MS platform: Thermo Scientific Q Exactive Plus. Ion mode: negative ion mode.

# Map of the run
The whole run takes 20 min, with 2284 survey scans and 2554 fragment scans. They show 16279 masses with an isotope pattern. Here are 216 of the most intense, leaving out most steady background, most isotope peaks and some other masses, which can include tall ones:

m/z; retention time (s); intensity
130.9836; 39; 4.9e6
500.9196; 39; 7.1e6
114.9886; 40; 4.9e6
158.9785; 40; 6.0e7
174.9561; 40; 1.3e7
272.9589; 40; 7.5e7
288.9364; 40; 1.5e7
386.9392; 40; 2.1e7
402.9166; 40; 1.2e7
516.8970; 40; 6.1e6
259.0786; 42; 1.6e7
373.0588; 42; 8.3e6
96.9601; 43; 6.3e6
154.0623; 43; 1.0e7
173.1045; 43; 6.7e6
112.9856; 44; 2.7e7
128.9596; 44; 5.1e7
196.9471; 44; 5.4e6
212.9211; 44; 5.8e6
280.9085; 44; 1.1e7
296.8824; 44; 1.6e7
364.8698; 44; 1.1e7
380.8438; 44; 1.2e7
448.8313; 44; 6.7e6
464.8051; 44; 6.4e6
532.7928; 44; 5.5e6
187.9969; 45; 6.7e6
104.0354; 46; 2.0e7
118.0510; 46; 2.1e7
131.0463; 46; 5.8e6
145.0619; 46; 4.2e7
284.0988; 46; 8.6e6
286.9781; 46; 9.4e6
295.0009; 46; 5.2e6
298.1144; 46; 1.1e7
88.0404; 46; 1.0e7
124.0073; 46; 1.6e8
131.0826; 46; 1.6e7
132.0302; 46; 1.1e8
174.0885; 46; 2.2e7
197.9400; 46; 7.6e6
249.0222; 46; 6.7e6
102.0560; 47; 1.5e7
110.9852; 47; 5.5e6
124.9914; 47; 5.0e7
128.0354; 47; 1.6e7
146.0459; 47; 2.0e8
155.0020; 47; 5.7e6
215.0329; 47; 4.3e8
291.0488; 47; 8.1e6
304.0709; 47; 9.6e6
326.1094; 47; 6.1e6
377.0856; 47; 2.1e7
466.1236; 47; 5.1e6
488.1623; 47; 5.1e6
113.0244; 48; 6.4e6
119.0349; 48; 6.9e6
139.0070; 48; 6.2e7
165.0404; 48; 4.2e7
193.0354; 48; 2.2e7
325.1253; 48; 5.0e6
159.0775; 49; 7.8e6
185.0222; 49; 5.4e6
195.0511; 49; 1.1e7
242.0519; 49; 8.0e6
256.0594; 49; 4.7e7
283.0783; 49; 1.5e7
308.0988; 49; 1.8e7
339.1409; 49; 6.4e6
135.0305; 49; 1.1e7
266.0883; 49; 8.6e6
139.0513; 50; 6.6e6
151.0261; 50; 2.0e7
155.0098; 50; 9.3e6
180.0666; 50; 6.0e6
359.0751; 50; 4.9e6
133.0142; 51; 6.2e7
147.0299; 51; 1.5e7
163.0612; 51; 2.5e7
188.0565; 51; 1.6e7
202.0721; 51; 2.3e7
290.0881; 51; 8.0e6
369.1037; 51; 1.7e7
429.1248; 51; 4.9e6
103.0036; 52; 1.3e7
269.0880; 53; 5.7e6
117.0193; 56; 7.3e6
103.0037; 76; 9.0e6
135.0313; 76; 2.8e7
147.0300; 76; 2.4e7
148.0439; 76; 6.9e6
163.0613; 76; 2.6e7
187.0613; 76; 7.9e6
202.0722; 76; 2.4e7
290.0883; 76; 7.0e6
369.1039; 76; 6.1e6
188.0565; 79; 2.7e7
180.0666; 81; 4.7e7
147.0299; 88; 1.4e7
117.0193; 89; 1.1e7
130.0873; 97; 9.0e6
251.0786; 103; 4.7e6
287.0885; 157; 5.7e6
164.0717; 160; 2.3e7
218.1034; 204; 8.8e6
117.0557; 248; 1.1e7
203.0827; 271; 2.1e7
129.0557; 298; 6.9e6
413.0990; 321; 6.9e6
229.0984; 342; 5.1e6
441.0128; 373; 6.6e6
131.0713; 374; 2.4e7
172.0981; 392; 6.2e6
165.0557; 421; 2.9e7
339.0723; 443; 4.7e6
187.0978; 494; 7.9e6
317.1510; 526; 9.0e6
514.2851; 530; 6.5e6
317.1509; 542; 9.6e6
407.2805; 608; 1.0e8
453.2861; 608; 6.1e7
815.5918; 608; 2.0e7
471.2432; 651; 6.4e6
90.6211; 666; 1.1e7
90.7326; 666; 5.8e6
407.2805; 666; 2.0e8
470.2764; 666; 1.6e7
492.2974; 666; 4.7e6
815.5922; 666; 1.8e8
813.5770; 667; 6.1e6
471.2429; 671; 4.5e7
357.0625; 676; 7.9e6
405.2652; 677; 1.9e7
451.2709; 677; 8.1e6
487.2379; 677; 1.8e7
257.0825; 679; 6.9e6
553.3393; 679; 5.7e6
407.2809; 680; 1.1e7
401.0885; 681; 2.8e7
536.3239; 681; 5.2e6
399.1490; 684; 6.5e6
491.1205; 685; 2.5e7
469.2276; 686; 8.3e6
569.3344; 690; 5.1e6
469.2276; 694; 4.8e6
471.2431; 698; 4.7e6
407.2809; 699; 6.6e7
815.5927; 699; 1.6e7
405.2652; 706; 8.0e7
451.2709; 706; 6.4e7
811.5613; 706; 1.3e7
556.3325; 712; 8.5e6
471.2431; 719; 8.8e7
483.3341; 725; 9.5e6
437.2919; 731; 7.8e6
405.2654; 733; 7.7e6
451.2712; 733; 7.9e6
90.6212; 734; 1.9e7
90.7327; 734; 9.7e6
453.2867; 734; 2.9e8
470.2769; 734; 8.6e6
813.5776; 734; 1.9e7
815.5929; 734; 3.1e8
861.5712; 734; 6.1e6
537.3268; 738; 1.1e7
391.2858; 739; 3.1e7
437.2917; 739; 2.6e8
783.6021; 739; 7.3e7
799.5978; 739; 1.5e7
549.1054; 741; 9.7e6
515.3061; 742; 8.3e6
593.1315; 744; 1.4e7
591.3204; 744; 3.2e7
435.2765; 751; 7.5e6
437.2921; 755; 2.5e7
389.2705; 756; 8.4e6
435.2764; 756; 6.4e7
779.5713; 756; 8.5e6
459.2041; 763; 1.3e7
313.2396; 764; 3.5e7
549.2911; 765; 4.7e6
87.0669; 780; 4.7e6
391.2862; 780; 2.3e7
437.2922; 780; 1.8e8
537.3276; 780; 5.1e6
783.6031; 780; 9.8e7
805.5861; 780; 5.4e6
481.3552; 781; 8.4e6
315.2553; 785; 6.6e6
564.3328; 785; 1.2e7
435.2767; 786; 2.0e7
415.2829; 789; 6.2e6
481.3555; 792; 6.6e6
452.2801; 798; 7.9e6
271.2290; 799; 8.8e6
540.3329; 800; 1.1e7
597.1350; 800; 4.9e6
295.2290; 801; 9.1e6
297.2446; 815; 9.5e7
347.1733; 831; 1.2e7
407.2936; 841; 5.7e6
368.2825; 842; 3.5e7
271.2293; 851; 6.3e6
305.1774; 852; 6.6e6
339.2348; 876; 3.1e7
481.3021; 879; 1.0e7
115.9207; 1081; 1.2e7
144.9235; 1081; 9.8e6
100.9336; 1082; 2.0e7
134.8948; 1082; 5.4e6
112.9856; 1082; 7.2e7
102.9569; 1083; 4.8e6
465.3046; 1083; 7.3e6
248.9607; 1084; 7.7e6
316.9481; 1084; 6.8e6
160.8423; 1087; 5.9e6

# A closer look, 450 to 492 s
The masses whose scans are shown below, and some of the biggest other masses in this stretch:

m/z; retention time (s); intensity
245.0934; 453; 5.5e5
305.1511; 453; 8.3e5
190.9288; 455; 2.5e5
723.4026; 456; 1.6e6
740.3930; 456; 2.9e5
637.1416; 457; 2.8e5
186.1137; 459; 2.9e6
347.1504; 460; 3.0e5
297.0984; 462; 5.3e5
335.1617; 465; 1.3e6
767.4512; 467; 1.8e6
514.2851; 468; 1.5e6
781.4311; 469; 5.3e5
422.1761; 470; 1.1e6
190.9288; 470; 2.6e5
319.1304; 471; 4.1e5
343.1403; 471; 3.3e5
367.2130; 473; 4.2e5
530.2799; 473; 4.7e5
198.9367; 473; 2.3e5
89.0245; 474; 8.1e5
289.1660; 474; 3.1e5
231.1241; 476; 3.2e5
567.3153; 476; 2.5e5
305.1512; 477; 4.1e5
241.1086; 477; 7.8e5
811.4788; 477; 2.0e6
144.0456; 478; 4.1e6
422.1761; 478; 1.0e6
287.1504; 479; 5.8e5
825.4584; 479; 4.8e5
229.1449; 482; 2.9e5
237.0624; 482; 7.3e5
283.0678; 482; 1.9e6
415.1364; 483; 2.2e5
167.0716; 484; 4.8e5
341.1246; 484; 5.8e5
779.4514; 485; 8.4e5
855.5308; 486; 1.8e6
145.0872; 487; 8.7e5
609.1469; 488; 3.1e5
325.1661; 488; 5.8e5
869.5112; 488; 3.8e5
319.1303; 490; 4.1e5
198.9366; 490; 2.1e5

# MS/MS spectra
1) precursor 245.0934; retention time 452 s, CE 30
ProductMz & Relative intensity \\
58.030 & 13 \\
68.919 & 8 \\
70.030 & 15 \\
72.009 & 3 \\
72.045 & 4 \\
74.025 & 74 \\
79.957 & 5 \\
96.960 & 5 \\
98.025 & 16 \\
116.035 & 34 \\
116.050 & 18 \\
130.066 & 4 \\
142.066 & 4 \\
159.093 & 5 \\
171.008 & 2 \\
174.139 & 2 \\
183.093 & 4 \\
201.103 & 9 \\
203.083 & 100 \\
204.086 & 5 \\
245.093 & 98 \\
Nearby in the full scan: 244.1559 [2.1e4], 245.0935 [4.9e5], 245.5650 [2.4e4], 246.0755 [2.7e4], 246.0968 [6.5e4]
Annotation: N-Acetyltryptophan, C13H14N2O3, [M-H]-, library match (level 2). SMILES CC(O)=NC(Cc1c[nH]c2ccccc12)C(=O)O.
Peaks:
- 58.030 = C2H4NO-
- 70.030 = C3H4NO-
- 72.009 = C2H2NO2-
- 72.045 = C3H6NO-
- 74.025 = C2H4NO2- glycinate
- 98.025 = C4H4NO2-
- 116.035 = C4H6NO3- (*C(N=C(C)O)C(=O)O)
- 116.050 = C8H6N- (*c1c[nH]c2ccccc12)
- 130.066 = C9H8N- (*Cc1c[nH]c2ccccc12)
- 142.066 = C10H8N-
- 159.093 = C10H11N2-
- 183.093 = C12H11N2-
- 201.103 = C12H13N2O-
- 203.083 = C11H11N2O2-
- 245.093 = C13H13N2O3- precursor

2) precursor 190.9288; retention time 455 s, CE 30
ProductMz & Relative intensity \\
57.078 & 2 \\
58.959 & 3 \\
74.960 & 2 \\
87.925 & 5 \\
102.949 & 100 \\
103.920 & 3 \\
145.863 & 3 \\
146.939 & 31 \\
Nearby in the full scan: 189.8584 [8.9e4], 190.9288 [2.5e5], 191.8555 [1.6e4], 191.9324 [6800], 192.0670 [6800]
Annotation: Reads as inorganic or metal-containing ion. Estimated probability 0.80.

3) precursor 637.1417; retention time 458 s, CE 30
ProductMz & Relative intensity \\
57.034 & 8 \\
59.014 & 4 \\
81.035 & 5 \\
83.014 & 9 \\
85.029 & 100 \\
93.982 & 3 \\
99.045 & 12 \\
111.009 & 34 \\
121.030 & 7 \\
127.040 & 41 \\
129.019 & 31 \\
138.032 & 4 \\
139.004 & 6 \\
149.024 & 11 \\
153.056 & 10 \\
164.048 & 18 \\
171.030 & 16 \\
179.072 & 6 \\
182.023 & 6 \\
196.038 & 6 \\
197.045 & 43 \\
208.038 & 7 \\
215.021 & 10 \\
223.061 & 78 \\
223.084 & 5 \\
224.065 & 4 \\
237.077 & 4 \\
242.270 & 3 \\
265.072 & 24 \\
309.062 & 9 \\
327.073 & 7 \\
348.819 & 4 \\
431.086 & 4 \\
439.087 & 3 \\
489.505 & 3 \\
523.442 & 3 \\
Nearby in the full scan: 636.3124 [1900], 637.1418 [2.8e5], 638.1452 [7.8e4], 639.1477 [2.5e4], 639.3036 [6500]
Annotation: Likely formula C28H30O17 ([M-H]-, ion C28H29O17-). Estimated probability 0.98.
Peaks:
- 57.034 = C3H5O-
- 59.014 = C2H3O2-
- 81.035 = C5H5O-
- 83.014 = C4H3O2-
- 85.029 = C4H5O2-
- 99.045 = C5H7O2-
- 111.009 = C5H3O3-
- 121.030 = C7H5O2-
- 127.040 = C6H7O3-
- 129.019 = C5H5O4-
- 149.024 = C8H5O3-
- 153.056 = C8H9O3-
- 164.048 = C9H8O3-•
- 171.030 = C7H7O5-
- 179.072 = C10H11O3-
- 197.045 = C9H9O5-
- 215.021 = C8H7O7-
- 223.061 = C11H11O5-
- 237.077 = C12H13O5-
- 265.072 = C13H13O6-
- 309.062 = C14H13O8-
- 327.073 = C14H15O9-

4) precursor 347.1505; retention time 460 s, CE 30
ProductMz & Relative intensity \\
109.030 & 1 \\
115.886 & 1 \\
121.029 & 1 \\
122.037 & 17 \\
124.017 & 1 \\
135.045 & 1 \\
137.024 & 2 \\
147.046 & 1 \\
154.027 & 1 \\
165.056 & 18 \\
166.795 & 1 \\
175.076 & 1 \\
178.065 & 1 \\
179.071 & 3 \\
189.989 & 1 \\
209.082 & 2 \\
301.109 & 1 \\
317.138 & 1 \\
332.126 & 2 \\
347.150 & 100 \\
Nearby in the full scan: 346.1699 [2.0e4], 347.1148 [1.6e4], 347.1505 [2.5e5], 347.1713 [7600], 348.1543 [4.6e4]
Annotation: Tentatively COc1cc(CC(CO)C(CO)Cc2ccc(O)c(O)c2)ccc1O or a related isomer (C19H24O6, [M-H]-). Estimated probability 0.52. Class: Dibenzylbutane lignans.
Structure candidates for C19H24O6 [M-H]-, most likely first:
- COc1cc(CC(CO)C(CO)Cc2ccc(O)c(O)c2)ccc1O, p=0.42
- COc1ccc(CC(CO)C(CO)Cc2ccc(O)c(O)c2)cc1O (in silico), p=0.05
- something else, p=0.53
Peaks:
- 109.030 = C6H5O2-
- 121.029 = C7H5O2-
- 122.037 = C7H6O2-•
- 135.045 = C8H7O2-
- 137.024 = C7H5O3-
- 147.046 = C9H7O2-
- 165.056 = C9H9O3-
- 175.076 = C11H11O2-
- 179.071 = C10H11O3-
- 209.082 = C11H13O4-
- 301.109 = C17H17O5-
- 317.138 = C18H21O5-
- 332.126 = C18H20O6-•
- 347.150 = C19H23O6- precursor

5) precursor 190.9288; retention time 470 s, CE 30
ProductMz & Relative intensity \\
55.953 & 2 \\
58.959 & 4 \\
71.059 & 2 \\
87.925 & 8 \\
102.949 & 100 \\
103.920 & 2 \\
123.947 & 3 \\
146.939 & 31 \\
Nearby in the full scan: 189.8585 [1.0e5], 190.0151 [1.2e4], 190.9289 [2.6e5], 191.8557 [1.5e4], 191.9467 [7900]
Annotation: Reads as inorganic or metal-containing ion. Estimated probability 0.80.

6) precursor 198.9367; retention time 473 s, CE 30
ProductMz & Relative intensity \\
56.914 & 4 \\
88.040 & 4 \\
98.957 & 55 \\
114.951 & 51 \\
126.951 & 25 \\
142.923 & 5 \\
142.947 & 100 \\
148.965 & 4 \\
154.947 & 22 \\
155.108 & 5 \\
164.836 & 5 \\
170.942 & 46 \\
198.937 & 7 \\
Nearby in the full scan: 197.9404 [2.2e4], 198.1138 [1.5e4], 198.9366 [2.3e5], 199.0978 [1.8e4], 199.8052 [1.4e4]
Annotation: Reads as inorganic or metal-containing ion. Estimated probability 0.80.

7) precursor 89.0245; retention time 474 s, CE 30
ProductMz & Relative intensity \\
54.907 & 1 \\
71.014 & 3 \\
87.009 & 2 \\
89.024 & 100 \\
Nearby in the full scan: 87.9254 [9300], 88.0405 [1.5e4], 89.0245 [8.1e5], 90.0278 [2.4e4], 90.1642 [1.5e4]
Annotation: Likely formula C3H6O3 ([M-H]-, ion C3H5O3-).

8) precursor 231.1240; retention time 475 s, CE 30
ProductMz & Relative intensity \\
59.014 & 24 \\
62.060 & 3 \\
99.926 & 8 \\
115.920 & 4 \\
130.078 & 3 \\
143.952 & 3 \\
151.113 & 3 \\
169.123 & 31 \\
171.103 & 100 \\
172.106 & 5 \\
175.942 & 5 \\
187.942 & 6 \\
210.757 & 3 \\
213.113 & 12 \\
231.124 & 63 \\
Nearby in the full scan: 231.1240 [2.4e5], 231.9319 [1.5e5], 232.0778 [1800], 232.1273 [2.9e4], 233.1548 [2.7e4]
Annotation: Ion formula C11H19O5-; adduct and structure open. Estimated probability 1.00. Class: Hydroxy acids and derivatives.
Peaks:
- 59.014 = C2H3O2-
- 169.123 = C10H17O2-
- 171.103 = C9H15O3-
- 213.113 = C11H17O4-
- 231.124 = C11H19O5- precursor

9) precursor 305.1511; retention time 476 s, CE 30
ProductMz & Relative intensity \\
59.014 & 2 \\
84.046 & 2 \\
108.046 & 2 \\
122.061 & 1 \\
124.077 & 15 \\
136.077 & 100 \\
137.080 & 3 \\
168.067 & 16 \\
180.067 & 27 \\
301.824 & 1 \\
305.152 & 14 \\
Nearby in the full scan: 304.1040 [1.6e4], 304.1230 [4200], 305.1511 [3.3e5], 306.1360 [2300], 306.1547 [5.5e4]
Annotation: Likely formula C16H22N2O4 ([M-H]-, ion C16H21N2O4-). Estimated probability 0.73.
Peaks:
- 124.077 = C7H10NO-
- 136.077 = C8H10NO-
- 168.067 = C8H10NO3-
- 180.067 = C9H10NO3-
- 305.152 = C16H21N2O4- precursor

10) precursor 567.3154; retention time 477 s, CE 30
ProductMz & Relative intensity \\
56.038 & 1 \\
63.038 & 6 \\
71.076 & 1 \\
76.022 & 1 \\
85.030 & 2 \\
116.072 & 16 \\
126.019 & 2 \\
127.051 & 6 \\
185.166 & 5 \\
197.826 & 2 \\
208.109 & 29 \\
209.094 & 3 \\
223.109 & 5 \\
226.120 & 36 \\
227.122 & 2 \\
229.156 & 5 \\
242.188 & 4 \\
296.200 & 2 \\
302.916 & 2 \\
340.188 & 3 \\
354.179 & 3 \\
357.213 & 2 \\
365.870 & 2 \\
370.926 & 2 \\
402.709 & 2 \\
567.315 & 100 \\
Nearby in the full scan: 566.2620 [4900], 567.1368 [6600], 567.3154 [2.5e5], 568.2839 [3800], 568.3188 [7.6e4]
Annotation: Likely formula C26H44N6O8 ([M-H]-, ion C26H43N6O8-). Estimated probability 0.97.
Peaks:
- 85.030 = C4H5O2-
- 116.072 = C5H10NO2-
- 126.019 = C5H4NO3-
- 127.051 = C5H7N2O2-
- 185.166 = C10H21N2O-
- 208.109 = C10H14N3O2-
- 209.094 = C10H13N2O3-
- 223.109 = C11H15N2O3-
- 226.120 = C10H16N3O3-
- 229.156 = C11H21N2O3-
- 242.188 = C12H24N3O2-
- 340.188 = C16H26N3O5-
- 354.179 = C15H24N5O5-
- 357.213 = C16H29N4O5-
- 567.315 = C26H43N6O8- precursor

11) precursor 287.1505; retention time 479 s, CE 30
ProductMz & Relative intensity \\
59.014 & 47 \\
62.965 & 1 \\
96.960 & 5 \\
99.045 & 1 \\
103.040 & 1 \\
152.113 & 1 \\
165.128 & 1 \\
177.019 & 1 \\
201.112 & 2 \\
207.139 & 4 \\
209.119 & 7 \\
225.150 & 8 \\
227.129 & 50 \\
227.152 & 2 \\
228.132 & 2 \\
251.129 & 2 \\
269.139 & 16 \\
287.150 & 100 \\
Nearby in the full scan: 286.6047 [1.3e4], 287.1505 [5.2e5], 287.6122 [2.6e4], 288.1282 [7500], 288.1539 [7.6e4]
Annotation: Ion formula C14H23O6-; adduct and structure open. Estimated probability 1.00.
Peaks:
- 59.014 = C2H3O2-
- 201.112 = C10H17O4-
- 207.139 = C13H19O2-
- 209.119 = C12H17O3-
- 225.150 = C13H21O3-
- 227.129 = C12H19O4-
- 269.139 = C14H21O5-
- 287.150 = C14H23O6- precursor

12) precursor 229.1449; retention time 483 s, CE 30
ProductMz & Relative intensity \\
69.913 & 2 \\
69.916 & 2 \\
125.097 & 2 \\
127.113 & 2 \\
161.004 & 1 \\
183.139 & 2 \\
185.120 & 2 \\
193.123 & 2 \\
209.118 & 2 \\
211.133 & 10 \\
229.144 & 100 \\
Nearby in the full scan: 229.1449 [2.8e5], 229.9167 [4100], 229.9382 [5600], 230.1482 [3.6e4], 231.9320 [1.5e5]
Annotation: Ion formula C12H21O4-; adduct and structure open. Estimated probability 1.00.
Peaks:
- 125.097 = C8H13O-
- 127.113 = C8H15O-
- 183.139 = C11H19O2-
- 193.123 = C12H17O2-
- 211.133 = C12H19O3-
- 229.144 = C12H21O4- precursor

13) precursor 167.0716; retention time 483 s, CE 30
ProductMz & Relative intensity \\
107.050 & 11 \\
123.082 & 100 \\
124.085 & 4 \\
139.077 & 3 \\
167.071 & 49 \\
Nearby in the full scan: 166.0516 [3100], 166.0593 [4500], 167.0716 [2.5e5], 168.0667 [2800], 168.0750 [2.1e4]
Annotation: Ion formula C9H11O3-; adduct and structure open. Estimated probability 1.00.
Peaks:
- 107.050 = C7H7O-
- 123.082 = C8H11O-
- 167.071 = C9H11O3- precursor

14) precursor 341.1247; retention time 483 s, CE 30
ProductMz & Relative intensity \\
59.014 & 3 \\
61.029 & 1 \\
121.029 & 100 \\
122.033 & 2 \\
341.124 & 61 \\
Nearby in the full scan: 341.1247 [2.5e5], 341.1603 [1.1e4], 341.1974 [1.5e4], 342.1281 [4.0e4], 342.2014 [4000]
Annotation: Likely formula C16H22O8 ([M-H]-, ion C16H21O8-). Estimated probability 0.99. Class: Benzene and substituted derivatives.
Structure candidates for C16H22O8 [M-H]-, most likely first:
- O=C(O)c1ccc(C(=O)OCCOCCOCCOCCO)cc1 (in silico), p=0.15
- bis[2-(2-hydroxyethoxy)ethyl] benzene-1,4-dicarboxylate, O=C(OCCOCCO)c1ccc(C(=O)OCCOCCO)cc1, p=0.05
- O=C(O)c1cccc(C(=O)OCCOCCOCCOCCO)c1 (in silico), p=0.03
- something else, p=0.77
Peaks:
- 121.029 = C7H5O2-
- 341.124 = C16H21O8- precursor

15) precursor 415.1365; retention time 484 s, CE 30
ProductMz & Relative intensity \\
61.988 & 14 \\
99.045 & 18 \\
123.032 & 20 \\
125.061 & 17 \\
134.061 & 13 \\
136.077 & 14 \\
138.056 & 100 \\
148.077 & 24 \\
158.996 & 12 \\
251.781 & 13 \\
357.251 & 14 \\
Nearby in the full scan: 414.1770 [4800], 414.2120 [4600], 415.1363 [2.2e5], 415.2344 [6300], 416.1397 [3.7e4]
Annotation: Formula only (level 4): ion C17H23N2O10-; adduct uncertain.
Peaks:
- 99.045 = C5H7O2-
- 123.032 = C6H5NO2-•
- 125.061 = C7H9O2-
- 134.061 = C8H8NO-
- 136.077 = C8H10NO-
- 138.056 = C7H8NO2-
- 148.077 = C9H10NO-

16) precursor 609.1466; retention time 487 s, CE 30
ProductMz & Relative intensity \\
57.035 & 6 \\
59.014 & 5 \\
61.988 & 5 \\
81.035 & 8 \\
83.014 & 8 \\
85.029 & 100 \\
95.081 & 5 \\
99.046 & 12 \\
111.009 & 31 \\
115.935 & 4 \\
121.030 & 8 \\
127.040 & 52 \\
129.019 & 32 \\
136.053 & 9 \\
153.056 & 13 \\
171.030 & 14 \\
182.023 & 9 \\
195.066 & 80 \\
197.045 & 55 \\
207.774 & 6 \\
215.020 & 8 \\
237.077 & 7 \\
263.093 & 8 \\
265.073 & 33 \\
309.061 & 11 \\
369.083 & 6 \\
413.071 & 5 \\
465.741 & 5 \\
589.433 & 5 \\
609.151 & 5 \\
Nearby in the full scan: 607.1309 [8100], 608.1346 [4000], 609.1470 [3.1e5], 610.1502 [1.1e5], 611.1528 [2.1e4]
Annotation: Likely formula C27H30O16 ([M-H]-, ion C27H29O16-). Estimated probability 0.99. Class: Tannins.
Peaks:
- 57.035 = C3H5O-
- 59.014 = C2H3O2-
- 81.035 = C5H5O-
- 83.014 = C4H3O2-
- 85.029 = C4H5O2-
- 99.046 = C5H7O2-
- 111.009 = C5H3O3-
- 121.030 = C7H5O2-
- 127.040 = C6H7O3-
- 129.019 = C5H5O4-
- 153.056 = C8H9O3-
- 171.030 = C7H7O5-
- 195.066 = C10H11O4-
- 197.045 = C9H9O5-
- 215.020 = C8H7O7-
- 237.077 = C12H13O5-
- 263.093 = C14H15O5-
- 265.073 = C13H13O6-
- 309.061 = C14H13O8-
- 369.083 = C16H17O10-
- 413.071 = C17H17O12-
- 609.151 = C27H29O16- precursor

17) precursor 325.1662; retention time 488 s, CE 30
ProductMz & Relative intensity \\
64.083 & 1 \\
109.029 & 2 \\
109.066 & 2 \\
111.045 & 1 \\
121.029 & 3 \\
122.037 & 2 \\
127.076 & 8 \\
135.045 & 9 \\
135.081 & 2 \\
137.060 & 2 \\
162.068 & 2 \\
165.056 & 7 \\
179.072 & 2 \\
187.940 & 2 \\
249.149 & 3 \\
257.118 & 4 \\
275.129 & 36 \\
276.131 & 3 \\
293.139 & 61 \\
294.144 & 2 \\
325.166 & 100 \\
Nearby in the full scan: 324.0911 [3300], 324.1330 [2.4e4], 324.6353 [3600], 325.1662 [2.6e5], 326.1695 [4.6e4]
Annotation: Likely formula C17H26O6 ([M-H]-, ion C17H25O6-). Estimated probability 0.98.
Peaks:
- 121.029 = C7H5O2-
- 127.076 = C7H11O2-
- 135.045 = C8H7O2-
- 165.056 = C9H9O3-
- 249.149 = C15H21O3-
- 257.118 = C16H17O3-
- 275.129 = C16H19O4-
- 293.139 = C16H21O5-
- 325.166 = C17H25O6- precursor

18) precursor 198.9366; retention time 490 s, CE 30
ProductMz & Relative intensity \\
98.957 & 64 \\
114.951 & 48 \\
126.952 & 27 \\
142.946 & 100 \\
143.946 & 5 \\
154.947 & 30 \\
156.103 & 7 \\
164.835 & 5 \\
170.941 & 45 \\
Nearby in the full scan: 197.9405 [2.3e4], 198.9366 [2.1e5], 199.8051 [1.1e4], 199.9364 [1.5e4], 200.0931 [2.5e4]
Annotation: Reads as inorganic or metal-containing ion. Estimated probability 0.80.

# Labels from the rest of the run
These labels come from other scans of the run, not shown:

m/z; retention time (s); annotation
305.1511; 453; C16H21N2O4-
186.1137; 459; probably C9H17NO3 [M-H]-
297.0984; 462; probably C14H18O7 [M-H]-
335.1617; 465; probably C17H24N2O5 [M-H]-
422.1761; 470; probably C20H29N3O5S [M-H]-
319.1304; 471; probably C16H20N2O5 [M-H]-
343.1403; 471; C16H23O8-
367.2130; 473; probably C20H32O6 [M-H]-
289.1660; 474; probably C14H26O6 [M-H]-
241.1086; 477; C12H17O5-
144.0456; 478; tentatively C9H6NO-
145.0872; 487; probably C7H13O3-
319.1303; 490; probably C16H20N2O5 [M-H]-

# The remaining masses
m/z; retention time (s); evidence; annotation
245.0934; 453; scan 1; putatively N-Acetyltryptophan, C13H14N2O3 [M-H]-
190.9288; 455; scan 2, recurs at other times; probably an inorganic or metal-containing ion (perhaps background, or a peak's tail)
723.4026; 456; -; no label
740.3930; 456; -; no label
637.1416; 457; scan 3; probably C28H30O17 [M-H]-
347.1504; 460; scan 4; tentatively COc1cc(CC(CO)C(CO)Cc2ccc(O)c(O)c2)ccc1O or an isomer, C19H24O6 [M-H]-
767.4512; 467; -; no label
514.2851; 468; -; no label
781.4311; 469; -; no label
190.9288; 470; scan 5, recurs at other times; probably an inorganic or metal-containing ion (perhaps background, or a peak's tail)
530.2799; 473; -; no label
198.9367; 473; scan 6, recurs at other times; probably an inorganic or metal-containing ion (perhaps background, or a peak's tail)
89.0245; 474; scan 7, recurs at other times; probably C3H6O3 [M-H]- (perhaps background, or a peak's tail)
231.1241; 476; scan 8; C11H19O5-
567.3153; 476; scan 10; probably C26H44N6O8 [M-H]-
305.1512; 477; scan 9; probably C16H22N2O4 [M-H]-
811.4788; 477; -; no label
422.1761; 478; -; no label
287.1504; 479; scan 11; C14H23O6-
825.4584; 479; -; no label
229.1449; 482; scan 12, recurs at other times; C12H21O4- (perhaps background, or a peak's tail)
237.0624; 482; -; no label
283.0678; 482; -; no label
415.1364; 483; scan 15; C17H23N2O10-
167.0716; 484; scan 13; C9H11O3-
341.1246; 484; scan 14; probably C16H22O8 [M-H]-
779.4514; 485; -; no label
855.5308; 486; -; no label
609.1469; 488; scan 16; probably C27H30O16 [M-H]-
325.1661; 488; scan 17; probably C17H26O6 [M-H]-
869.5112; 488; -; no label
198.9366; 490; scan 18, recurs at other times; probably an inorganic or metal-containing ion (perhaps background, or a peak's tail)